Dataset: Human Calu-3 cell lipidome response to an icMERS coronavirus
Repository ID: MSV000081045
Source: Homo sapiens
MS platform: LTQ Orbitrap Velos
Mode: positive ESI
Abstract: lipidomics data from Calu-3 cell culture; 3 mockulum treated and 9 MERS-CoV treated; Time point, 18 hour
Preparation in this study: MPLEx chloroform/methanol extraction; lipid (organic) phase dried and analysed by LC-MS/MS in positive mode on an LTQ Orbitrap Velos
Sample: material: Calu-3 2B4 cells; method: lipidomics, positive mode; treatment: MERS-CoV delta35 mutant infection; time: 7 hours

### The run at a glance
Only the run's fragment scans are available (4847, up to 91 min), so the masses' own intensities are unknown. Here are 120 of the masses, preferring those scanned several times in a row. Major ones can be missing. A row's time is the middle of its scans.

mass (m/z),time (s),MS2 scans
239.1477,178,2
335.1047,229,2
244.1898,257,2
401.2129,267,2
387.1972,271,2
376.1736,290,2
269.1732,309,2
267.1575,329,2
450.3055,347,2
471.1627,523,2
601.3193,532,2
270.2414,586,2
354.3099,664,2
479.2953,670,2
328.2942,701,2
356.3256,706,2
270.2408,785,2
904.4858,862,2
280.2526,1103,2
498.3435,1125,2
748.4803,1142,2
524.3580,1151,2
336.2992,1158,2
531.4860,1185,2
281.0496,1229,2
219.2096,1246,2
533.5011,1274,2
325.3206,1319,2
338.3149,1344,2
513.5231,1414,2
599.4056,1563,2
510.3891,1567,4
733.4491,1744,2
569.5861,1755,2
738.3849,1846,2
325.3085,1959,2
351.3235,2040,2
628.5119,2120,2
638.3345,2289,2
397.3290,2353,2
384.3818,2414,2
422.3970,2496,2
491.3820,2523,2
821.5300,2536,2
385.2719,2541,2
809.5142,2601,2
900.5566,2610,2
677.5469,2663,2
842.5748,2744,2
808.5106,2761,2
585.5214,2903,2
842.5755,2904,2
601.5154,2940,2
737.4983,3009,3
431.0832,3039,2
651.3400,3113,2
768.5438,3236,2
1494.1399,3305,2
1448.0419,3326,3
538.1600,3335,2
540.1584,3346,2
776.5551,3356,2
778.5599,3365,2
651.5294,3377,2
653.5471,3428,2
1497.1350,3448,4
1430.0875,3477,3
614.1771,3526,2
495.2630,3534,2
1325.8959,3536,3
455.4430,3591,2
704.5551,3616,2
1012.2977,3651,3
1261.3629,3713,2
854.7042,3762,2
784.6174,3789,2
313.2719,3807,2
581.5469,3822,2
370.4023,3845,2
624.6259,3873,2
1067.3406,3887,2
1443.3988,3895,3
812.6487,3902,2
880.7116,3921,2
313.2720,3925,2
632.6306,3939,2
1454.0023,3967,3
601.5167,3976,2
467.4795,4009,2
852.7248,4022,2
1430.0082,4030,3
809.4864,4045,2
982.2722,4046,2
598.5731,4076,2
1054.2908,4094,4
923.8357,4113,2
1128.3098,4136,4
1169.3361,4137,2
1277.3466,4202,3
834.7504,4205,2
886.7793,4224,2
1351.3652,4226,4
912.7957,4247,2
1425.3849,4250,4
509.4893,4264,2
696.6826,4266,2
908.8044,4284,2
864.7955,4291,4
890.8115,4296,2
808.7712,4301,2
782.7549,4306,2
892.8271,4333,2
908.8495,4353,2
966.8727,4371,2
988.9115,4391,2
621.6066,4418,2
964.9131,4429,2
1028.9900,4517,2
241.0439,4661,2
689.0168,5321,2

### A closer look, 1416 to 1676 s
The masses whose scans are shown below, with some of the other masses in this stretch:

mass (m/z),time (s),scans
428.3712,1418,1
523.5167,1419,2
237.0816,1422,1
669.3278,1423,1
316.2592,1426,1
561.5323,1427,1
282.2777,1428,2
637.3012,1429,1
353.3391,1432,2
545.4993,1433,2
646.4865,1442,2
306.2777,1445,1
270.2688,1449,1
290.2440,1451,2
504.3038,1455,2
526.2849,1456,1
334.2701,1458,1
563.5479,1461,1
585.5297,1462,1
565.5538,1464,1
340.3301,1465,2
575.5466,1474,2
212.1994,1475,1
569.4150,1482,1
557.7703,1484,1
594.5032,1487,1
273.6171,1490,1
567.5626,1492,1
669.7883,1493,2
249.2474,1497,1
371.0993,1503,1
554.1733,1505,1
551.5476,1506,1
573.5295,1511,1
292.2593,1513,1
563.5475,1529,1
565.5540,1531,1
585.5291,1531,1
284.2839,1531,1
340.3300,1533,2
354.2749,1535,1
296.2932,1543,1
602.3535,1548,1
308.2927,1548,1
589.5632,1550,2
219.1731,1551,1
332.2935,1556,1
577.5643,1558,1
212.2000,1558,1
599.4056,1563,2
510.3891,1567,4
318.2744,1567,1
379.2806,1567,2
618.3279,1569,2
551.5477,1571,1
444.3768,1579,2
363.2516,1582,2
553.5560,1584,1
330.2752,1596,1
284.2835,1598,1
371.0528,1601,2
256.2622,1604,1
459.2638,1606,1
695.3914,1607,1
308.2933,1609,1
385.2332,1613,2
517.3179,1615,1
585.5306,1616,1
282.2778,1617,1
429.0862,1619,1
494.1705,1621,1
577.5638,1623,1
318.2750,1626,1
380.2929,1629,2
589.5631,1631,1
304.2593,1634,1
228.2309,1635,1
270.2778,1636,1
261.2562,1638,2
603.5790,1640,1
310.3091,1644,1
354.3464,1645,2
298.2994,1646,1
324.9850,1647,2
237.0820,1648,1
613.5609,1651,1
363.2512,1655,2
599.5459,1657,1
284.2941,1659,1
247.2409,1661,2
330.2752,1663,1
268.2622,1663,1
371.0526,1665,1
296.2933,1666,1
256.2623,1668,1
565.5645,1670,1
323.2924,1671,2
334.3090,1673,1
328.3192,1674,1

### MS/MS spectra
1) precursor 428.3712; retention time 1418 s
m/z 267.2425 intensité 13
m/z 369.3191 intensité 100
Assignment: Ion formula probably C25H50NO4+. A better scan would help confirm this. Some main peaks are unassigned, so the spectrum may be mixed.

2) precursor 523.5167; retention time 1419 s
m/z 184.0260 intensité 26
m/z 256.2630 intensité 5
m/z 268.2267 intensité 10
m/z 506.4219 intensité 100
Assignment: Ion formula probably C33H67N2O2+. A better scan would help confirm this. Some main peaks are unassigned, so the spectrum may be mixed.

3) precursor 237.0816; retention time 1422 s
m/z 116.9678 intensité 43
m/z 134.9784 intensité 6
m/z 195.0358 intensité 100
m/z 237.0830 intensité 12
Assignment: Likely inorganic or metal-containing ion.

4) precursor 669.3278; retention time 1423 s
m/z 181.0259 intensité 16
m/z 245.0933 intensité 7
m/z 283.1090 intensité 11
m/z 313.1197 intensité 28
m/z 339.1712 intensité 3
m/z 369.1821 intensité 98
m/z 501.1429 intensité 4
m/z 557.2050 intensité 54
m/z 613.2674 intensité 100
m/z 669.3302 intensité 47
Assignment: Candidate ion formulas, none certain: C41H46N2NaO5+ 0.14. Precursor loses C4H8 to 613.2674.

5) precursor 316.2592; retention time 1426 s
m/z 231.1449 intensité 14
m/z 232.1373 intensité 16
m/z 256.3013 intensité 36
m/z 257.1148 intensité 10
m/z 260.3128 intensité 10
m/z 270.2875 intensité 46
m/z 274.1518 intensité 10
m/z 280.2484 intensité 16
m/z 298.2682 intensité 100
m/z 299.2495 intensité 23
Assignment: Ion formula C19H35NNaO+; adduct and structure open. Another ion of the same compound would help confirm this. Some main peaks are unassigned, so the spectrum may be mixed.

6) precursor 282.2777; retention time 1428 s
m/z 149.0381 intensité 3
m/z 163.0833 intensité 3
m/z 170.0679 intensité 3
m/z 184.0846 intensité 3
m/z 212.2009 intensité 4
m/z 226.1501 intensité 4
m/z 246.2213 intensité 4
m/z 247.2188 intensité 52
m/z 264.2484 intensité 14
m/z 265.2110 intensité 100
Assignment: Ion formula C18H36NO+; adduct and structure open. A better scan would help confirm this. Some main peaks are unassigned, so the spectrum may be mixed.

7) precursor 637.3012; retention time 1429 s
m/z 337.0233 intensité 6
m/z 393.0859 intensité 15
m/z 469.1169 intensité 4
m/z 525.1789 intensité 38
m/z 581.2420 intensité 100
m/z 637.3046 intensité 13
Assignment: Candidate ion formulas, none certain: C27H50NaO15+ 0.68; C29H49O15+ 0.20; C33H49O10S+ 0.09. If right, neutral C27H50O15, [M+Na]+. Assuming C27H50NaO15+: assigned ions: 581.2420 C23H42NaO15+, 525.1789 C19H34NaO15+, 469.1169 C15H26NaO15+, 393.0859 C11H21O15+. Precursor loses C4H8 to 581.2420.

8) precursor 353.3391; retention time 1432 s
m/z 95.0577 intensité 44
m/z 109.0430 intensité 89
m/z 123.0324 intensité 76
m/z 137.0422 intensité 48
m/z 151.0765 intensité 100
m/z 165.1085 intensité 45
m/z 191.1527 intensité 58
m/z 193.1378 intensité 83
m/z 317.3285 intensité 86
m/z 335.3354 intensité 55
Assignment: Ion formula C23H45O2+; adduct and structure open. A better scan would help confirm this. Some main peaks are unassigned, so the spectrum may be mixed.

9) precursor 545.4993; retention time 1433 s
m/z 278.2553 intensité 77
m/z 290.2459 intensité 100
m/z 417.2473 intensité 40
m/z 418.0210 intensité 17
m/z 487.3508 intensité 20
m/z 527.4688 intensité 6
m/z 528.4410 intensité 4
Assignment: Ion formula probably C33H66N2NaO2+. Another ion of the same compound would help confirm this.

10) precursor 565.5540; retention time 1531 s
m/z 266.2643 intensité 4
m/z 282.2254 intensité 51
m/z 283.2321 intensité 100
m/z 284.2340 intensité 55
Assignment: Ion formula probably C36H71N2O2+. The selected precursor is its M+2 isotope peak.

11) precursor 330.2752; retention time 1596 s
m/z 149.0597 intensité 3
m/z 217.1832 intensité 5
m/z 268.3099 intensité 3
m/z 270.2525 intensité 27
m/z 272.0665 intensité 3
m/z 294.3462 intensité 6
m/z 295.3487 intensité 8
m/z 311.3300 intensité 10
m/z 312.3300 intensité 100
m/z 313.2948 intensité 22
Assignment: Ion formula C20H37NNaO+; adduct and structure open. Another ion of the same compound would help confirm this. Some main peaks are unassigned, so the spectrum may be mixed.

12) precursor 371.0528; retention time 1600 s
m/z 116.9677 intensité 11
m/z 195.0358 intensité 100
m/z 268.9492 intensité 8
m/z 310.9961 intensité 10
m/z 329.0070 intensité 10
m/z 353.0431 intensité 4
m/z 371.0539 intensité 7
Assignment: Likely metal adduct ion.

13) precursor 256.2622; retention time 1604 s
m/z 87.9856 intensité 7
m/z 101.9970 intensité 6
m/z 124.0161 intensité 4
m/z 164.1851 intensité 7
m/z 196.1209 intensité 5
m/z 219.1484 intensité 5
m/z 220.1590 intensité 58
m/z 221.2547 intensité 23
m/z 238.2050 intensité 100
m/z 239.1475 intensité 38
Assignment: Ion formula probably C16H34NO+. Some main peaks are unassigned, so the spectrum may be mixed.

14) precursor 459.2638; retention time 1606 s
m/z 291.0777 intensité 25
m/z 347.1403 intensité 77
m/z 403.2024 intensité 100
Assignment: Ion formula probably C27H40O4P+.
Peaks: 291.0777 C15H16O4P+ (loss of C12H24) | 347.1403 C19H24O4P+ (loss of C8H16) | 403.2024 C23H32O4P+ (loss of C4H8)

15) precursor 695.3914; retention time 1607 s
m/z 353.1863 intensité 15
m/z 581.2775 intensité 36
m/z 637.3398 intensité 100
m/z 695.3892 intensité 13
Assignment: Candidate ion formulas, none certain: C32H59N2O14+ 0.08.

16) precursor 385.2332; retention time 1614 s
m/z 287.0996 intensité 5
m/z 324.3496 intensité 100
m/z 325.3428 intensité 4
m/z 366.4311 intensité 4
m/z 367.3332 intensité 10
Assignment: Ion formula C22H34NaO4+; adduct and structure open. A better scan would help confirm this. Some main peaks are unassigned, so the spectrum may be mixed.

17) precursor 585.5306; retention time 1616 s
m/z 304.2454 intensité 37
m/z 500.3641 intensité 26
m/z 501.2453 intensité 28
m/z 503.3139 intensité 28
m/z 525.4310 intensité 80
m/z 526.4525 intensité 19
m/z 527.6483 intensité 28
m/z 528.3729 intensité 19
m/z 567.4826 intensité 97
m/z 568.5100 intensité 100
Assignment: Ion formula C36H70N2NaO2+; adduct and structure open. Another ion of the same compound would help confirm this. Some main peaks are unassigned, so the spectrum may be mixed.

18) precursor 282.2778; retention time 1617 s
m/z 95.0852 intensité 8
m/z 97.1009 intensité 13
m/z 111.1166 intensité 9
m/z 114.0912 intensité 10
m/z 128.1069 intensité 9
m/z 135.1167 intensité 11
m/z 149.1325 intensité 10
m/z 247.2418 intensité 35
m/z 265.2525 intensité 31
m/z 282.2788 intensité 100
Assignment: A weak lead: FA 18:1 amide, C18H35NO, [M+H]+.
Peaks: 95.0852 C7H11+ (loss of C11H25NO) | 97.1009 C7H13+ (loss of C11H23NO) | 111.1166 C8H15+ (loss of C10H21NO) | 114.0912 C6H12NO+ (loss of C12H24) | 128.1069 C7H14NO+ (loss of C11H22) | 135.1167 C10H15+ | 149.1325 C11H17+ | 247.2418 C18H31+ (loss of H2O + NH3) | 265.2525 C18H33O+ (loss of NH3) | 282.2788 precursor

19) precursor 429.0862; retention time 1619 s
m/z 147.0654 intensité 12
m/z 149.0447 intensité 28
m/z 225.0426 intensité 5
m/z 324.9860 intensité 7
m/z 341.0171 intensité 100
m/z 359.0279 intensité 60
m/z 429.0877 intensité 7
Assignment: Likely siloxane background ion.

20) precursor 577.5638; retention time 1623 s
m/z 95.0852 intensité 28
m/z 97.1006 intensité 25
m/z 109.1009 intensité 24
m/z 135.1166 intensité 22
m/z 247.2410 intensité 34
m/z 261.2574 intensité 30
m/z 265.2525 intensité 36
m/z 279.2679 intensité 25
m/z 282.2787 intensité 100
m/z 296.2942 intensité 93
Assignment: Candidate ion formulas, none certain: C37H73N2O2+ 0.53. Assuming C37H73N2O2+: assigned product ions: 296.2942 C19H38NO+, 282.2787 C18H36NO+, 279.2679 C19H35O+, 265.2525 C18H33O+, 261.2574 C19H33+, 247.2410 C18H31+, 135.1166 C10H15+, 109.1009 C8H13+, 97.1006 C7H13+, 95.0852 C7H11+.

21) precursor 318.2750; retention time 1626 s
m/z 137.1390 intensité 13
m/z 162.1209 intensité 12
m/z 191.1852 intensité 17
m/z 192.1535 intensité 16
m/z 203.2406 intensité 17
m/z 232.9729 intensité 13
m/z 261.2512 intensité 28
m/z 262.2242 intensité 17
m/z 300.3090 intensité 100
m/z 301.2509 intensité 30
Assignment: Ion formula C19H37NNaO+; adduct and structure open. Another ion of the same compound would help confirm this.

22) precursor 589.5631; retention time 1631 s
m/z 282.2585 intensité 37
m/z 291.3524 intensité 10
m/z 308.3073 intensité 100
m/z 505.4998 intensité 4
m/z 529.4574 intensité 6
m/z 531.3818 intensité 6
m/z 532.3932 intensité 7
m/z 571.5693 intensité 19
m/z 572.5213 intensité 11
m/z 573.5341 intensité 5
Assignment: [M+H]+ of C38H72N2O2; a weak lead is Ethylene dioleamide, CCCCCCCCC=CCCCCCCCC(=O)NCCNC(=O)CCCCCCCC=CCCCCCCCC or something close to it. A better scan would help confirm this.
Peaks: 573.5341 C37H69N2O2+ (loss of CH4)
Possible structures for C38H72N2O2 [M+H]+ (probability): Ethylene dioleamide, CCCCCCCCC=CCCCCCCCC(=O)NCCNC(=O)CCCCCCCC=CCCCCCCCC: 14% | not listed: 86%

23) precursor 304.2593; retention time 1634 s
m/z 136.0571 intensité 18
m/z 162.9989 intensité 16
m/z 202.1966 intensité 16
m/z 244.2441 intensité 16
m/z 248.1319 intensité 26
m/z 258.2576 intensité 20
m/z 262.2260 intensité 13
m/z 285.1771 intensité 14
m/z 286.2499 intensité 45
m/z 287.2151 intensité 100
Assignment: Ion formula probably C18H35NNaO+. Another ion of the same compound would help confirm this. Some main peaks are unassigned, so the spectrum may be mixed.

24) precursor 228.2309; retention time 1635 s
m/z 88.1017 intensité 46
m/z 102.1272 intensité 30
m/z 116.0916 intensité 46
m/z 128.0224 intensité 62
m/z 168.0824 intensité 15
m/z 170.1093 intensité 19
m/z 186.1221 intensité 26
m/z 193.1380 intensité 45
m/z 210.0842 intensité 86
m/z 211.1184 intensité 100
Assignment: Ion formula probably C14H30NO+. Some main peaks are unassigned, so the spectrum may be mixed.

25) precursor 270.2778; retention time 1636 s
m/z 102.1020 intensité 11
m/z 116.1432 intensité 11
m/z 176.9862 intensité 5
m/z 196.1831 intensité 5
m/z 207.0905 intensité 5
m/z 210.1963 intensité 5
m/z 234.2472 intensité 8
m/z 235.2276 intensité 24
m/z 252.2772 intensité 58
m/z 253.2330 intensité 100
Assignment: Ion formula probably C17H36NO+. A better scan would help confirm this. Some main peaks are unassigned, so the spectrum may be mixed.

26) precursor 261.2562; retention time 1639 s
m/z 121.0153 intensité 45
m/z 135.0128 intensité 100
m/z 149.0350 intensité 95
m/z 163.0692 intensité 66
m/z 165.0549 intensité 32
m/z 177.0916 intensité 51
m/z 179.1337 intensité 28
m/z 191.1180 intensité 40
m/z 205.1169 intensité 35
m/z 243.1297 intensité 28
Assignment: Ion formula C19H33+; adduct and structure open. A better scan would help confirm this. Some main peaks are unassigned, so the spectrum may be mixed.

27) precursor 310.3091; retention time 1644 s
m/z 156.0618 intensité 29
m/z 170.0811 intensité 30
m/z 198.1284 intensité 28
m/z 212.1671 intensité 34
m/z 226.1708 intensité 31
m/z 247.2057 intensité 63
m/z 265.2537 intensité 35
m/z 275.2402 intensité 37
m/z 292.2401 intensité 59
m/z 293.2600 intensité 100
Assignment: Ion formula probably C20H40NO+. A better scan would help confirm this. Some main peaks are unassigned, so the spectrum may be mixed.

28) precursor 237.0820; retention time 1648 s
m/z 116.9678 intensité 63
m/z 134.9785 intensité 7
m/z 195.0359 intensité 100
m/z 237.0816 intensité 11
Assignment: Likely inorganic or metal-containing ion.

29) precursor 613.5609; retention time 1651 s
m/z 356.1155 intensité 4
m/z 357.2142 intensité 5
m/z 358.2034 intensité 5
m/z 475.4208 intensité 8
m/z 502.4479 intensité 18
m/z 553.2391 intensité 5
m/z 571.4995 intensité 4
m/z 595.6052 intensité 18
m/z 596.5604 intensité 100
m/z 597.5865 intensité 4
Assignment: Ion formula probably C38H74N2NaO2+. Another ion of the same compound would help confirm this.
Peaks: 475.4208 C28H56N2NaO2+ (loss of C10H18)

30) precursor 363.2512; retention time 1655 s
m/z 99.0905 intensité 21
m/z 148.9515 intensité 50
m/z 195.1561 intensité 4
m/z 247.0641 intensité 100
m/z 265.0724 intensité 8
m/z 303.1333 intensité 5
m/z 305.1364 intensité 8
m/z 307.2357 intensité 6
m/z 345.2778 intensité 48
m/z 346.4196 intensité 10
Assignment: Ion formula C22H35O4+; adduct and structure open. A better scan would help confirm this. Some main peaks are unassigned, so the spectrum may be mixed.

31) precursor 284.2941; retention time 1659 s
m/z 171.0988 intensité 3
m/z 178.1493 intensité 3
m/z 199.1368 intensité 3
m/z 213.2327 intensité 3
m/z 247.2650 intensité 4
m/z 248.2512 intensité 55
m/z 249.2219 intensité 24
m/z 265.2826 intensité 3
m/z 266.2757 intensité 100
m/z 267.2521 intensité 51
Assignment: Ion formula probably C18H38NO+. A better scan would help confirm this. Some main peaks are unassigned, so the spectrum may be mixed.

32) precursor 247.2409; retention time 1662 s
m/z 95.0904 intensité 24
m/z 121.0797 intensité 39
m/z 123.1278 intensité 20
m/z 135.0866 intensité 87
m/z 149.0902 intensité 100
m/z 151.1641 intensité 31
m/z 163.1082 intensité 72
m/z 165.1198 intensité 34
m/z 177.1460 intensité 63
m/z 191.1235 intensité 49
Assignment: Ion formula C18H31+; adduct and structure open. A better scan would help confirm this. Some main peaks are unassigned, so the spectrum may be mixed.

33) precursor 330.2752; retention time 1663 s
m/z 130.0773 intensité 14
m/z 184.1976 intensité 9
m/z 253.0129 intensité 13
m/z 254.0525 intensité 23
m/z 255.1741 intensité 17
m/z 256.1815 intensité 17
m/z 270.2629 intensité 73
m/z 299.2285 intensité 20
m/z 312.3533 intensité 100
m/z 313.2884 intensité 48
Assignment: Ion formula C20H37NNaO+; adduct and structure open. Another ion of the same compound would help confirm this.

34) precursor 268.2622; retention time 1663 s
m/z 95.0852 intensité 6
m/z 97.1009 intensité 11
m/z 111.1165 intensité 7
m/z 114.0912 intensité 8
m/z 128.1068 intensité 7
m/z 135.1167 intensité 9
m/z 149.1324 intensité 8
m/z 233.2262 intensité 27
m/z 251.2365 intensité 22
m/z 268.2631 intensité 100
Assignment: A weak lead: FA 17:1 amide, C17H33NO, [M+H]+.
Peaks: 95.0852 C7H11+ (loss of C10H23NO) | 97.1009 C7H13+ (loss of C10H21NO) | 111.1165 C8H15+ (loss of C9H19NO) | 114.0912 C6H12NO+ (loss of C11H22) | 128.1068 C7H14NO+ (loss of C10H20) | 135.1167 C10H15+ | 233.2262 C17H29+ (loss of H2O + NH3) | 251.2365 C17H31O+ (loss of NH3) | 268.2631 precursor

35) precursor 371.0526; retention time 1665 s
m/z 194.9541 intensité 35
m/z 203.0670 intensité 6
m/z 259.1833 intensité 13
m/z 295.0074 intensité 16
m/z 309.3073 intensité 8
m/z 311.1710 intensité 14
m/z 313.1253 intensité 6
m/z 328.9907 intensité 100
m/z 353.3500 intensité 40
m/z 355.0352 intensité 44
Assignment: Likely metal adduct ion. A better scan would help confirm this.

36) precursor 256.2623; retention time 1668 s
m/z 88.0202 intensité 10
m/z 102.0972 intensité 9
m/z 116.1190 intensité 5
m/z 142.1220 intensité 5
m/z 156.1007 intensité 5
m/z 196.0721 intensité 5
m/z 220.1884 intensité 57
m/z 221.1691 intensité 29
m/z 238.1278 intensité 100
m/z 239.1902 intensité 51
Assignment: Ion formula probably C16H34NO+. A better scan would help confirm this. Some main peaks are unassigned, so the spectrum may be mixed.

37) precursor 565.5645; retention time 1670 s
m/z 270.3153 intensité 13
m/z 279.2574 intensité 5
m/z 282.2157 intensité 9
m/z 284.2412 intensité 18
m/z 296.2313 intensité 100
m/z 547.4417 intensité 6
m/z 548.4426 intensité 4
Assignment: Ion formula probably C36H73N2O2+. A better scan would help confirm this. Some main peaks are unassigned, so the spectrum may be mixed.

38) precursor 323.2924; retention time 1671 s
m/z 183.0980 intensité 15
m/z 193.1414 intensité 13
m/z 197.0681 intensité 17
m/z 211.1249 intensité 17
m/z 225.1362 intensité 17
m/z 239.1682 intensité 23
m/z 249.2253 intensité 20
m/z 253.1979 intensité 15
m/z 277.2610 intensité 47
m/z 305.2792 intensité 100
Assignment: Ion formula probably C21H39O2+. A better scan would help confirm this. Some main peaks are unassigned, so the spectrum may be mixed.

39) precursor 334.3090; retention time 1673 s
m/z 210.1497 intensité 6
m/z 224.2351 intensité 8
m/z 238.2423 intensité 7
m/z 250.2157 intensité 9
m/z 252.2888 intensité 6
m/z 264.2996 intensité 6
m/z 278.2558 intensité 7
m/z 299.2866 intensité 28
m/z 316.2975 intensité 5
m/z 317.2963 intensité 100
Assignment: Ion formula probably C22H40NO+. Some main peaks are unassigned, so the spectrum may be mixed.

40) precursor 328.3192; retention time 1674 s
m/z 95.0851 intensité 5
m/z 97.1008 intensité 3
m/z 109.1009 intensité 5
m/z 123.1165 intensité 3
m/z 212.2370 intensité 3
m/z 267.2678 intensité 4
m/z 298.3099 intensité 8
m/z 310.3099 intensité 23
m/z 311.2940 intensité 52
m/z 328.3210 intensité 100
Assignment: [M+H]+ of C20H41NO2; a weak lead is NAE 18:0, CCCCCCCCCCCCCCCCCC(=O)NCCO or something close to it. Class: Organonitrogen compounds.
Peaks: 95.0851 C7H11+ | 97.1008 C7H13+ | 109.1009 C8H13+ | 123.1165 C9H15+ | 212.2370 C14H30N+ (loss of C6H12O2) | 267.2678 C18H35O+ (loss of C2H7NO) | 298.3099 C19H40NO+ (loss of CH2O) | 310.3099 C20H40NO+ (loss of H2O) | 311.2940 C20H39O2+ (loss of NH3) | 328.3210 precursor

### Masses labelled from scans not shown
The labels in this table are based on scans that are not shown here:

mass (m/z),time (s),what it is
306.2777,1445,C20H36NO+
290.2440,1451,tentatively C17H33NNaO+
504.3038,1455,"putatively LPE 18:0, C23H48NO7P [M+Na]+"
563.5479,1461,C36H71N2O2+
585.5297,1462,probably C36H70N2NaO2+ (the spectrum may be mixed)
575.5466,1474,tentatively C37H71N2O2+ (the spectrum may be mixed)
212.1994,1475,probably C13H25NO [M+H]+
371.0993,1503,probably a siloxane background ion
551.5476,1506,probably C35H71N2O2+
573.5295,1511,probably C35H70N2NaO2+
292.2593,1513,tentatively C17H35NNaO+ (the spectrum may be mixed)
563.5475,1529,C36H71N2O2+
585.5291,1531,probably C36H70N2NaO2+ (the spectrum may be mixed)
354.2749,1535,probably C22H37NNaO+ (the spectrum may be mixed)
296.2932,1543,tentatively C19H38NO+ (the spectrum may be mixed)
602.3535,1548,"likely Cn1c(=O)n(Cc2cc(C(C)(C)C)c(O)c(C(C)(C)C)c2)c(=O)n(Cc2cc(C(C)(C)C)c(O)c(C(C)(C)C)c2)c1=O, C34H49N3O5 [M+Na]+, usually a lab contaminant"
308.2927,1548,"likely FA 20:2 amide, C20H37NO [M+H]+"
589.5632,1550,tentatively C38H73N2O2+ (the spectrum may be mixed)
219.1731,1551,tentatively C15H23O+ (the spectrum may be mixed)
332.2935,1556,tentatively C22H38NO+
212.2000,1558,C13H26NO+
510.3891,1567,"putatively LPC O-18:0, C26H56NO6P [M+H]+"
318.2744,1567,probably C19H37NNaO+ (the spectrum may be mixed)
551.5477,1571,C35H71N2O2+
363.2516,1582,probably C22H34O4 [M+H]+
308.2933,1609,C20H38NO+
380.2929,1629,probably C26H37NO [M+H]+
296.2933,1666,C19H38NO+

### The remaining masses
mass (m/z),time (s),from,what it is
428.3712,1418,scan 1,tentatively C25H50NO4+ (the spectrum may be mixed)
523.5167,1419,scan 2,tentatively C33H67N2O2+ (the spectrum may be mixed)
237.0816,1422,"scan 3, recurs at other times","probably an inorganic or metal-containing ion (perhaps background, or a peak's tail)"
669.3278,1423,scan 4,not assigned
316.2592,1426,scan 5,probably C19H35NNaO+ (the spectrum may be mixed)
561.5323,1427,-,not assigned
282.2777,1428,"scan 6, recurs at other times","probably C18H36NO+ (the spectrum may be mixed) (perhaps background, or a peak's tail)"
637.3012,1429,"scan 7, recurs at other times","not assigned (perhaps background, or a peak's tail)"
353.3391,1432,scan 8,probably C23H45O2+ (the spectrum may be mixed)
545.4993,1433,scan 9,tentatively C33H66N2NaO2+
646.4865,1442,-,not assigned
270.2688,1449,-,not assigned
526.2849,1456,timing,probably [M+2Na-H]+ of the molecule that gives 504.3038 (putatively LPE 18:0)
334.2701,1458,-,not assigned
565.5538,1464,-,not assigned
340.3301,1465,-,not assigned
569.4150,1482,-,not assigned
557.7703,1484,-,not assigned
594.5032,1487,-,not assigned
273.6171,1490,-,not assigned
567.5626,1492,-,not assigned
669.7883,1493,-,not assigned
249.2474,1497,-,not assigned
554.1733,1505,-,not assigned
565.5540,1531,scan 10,perhaps an isotope peak of C36H71N2O2+
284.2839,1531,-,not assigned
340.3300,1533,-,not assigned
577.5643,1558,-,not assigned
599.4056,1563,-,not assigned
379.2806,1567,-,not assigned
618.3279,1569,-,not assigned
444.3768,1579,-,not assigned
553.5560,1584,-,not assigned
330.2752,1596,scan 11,probably C20H37NNaO+ (the spectrum may be mixed)
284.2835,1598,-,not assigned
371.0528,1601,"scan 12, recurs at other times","probably a metal adduct ion (perhaps background, or a peak's tail)"
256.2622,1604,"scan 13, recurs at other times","tentatively C16H34NO+ (the spectrum may be mixed) (perhaps background, or a peak's tail)"
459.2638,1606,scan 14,tentatively C27H40O4P+
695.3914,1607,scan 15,not assigned
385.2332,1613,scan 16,probably C22H34NaO4+ (the spectrum may be mixed)
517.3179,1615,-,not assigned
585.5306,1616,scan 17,probably C36H70N2NaO2+ (the spectrum may be mixed)
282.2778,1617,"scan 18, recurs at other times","tentatively FA 18:1 amide, C18H35NO [M+H]+, usually a lab contaminant (perhaps background, or a peak's tail)"
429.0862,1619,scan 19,probably a siloxane background ion
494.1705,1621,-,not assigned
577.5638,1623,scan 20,not assigned
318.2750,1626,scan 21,probably C19H37NNaO+
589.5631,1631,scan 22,"tentatively Ethylene dioleamide or an isomer, C38H72N2O2 [M+H]+, usually a lab contaminant"
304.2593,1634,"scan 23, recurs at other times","tentatively C18H35NNaO+ (the spectrum may be mixed) (perhaps background, or a peak's tail)"
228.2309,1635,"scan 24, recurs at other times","tentatively C14H30NO+ (the spectrum may be mixed) (perhaps background, or a peak's tail)"
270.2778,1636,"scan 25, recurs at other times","tentatively C17H36NO+ (the spectrum may be mixed) (perhaps background, or a peak's tail)"
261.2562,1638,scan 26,probably C19H33+ (the spectrum may be mixed)
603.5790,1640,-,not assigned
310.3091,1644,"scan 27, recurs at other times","tentatively C20H40NO+ (the spectrum may be mixed) (perhaps background, or a peak's tail)"
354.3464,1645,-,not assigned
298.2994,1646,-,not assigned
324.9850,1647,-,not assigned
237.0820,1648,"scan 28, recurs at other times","probably an inorganic or metal-containing ion (perhaps background, or a peak's tail)"
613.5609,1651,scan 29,tentatively C38H74N2NaO2+
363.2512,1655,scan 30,probably C22H35O4+ (the spectrum may be mixed)
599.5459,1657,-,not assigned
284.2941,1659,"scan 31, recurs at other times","tentatively C18H38NO+ (the spectrum may be mixed) (perhaps background, or a peak's tail)"
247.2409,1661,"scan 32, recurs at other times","probably C18H31+ (the spectrum may be mixed) (perhaps background, or a peak's tail)"
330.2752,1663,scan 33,probably C20H37NNaO+
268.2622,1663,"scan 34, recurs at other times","tentatively FA 17:1 amide, C17H33NO [M+H]+, usually a lab contaminant (perhaps background, or a peak's tail)"
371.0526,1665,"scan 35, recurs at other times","probably a metal adduct ion (perhaps background, or a peak's tail)"
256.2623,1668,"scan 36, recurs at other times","tentatively C16H34NO+ (the spectrum may be mixed) (perhaps background, or a peak's tail)"
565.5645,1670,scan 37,tentatively C36H73N2O2+ (the spectrum may be mixed)
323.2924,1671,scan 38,tentatively C21H39O2+ (the spectrum may be mixed)
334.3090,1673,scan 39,tentatively C22H40NO+ (the spectrum may be mixed)
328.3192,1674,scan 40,"tentatively NAE 18:0 or an isomer, C20H41NO2 [M+H]+"

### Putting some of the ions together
- At 1455 s, 2 masses probably come from one molecule, putatively LPE 18:0 (C23H48NO7P): 504.3038 [M+Na]+ and 526.2849 [M+2Na-H]+.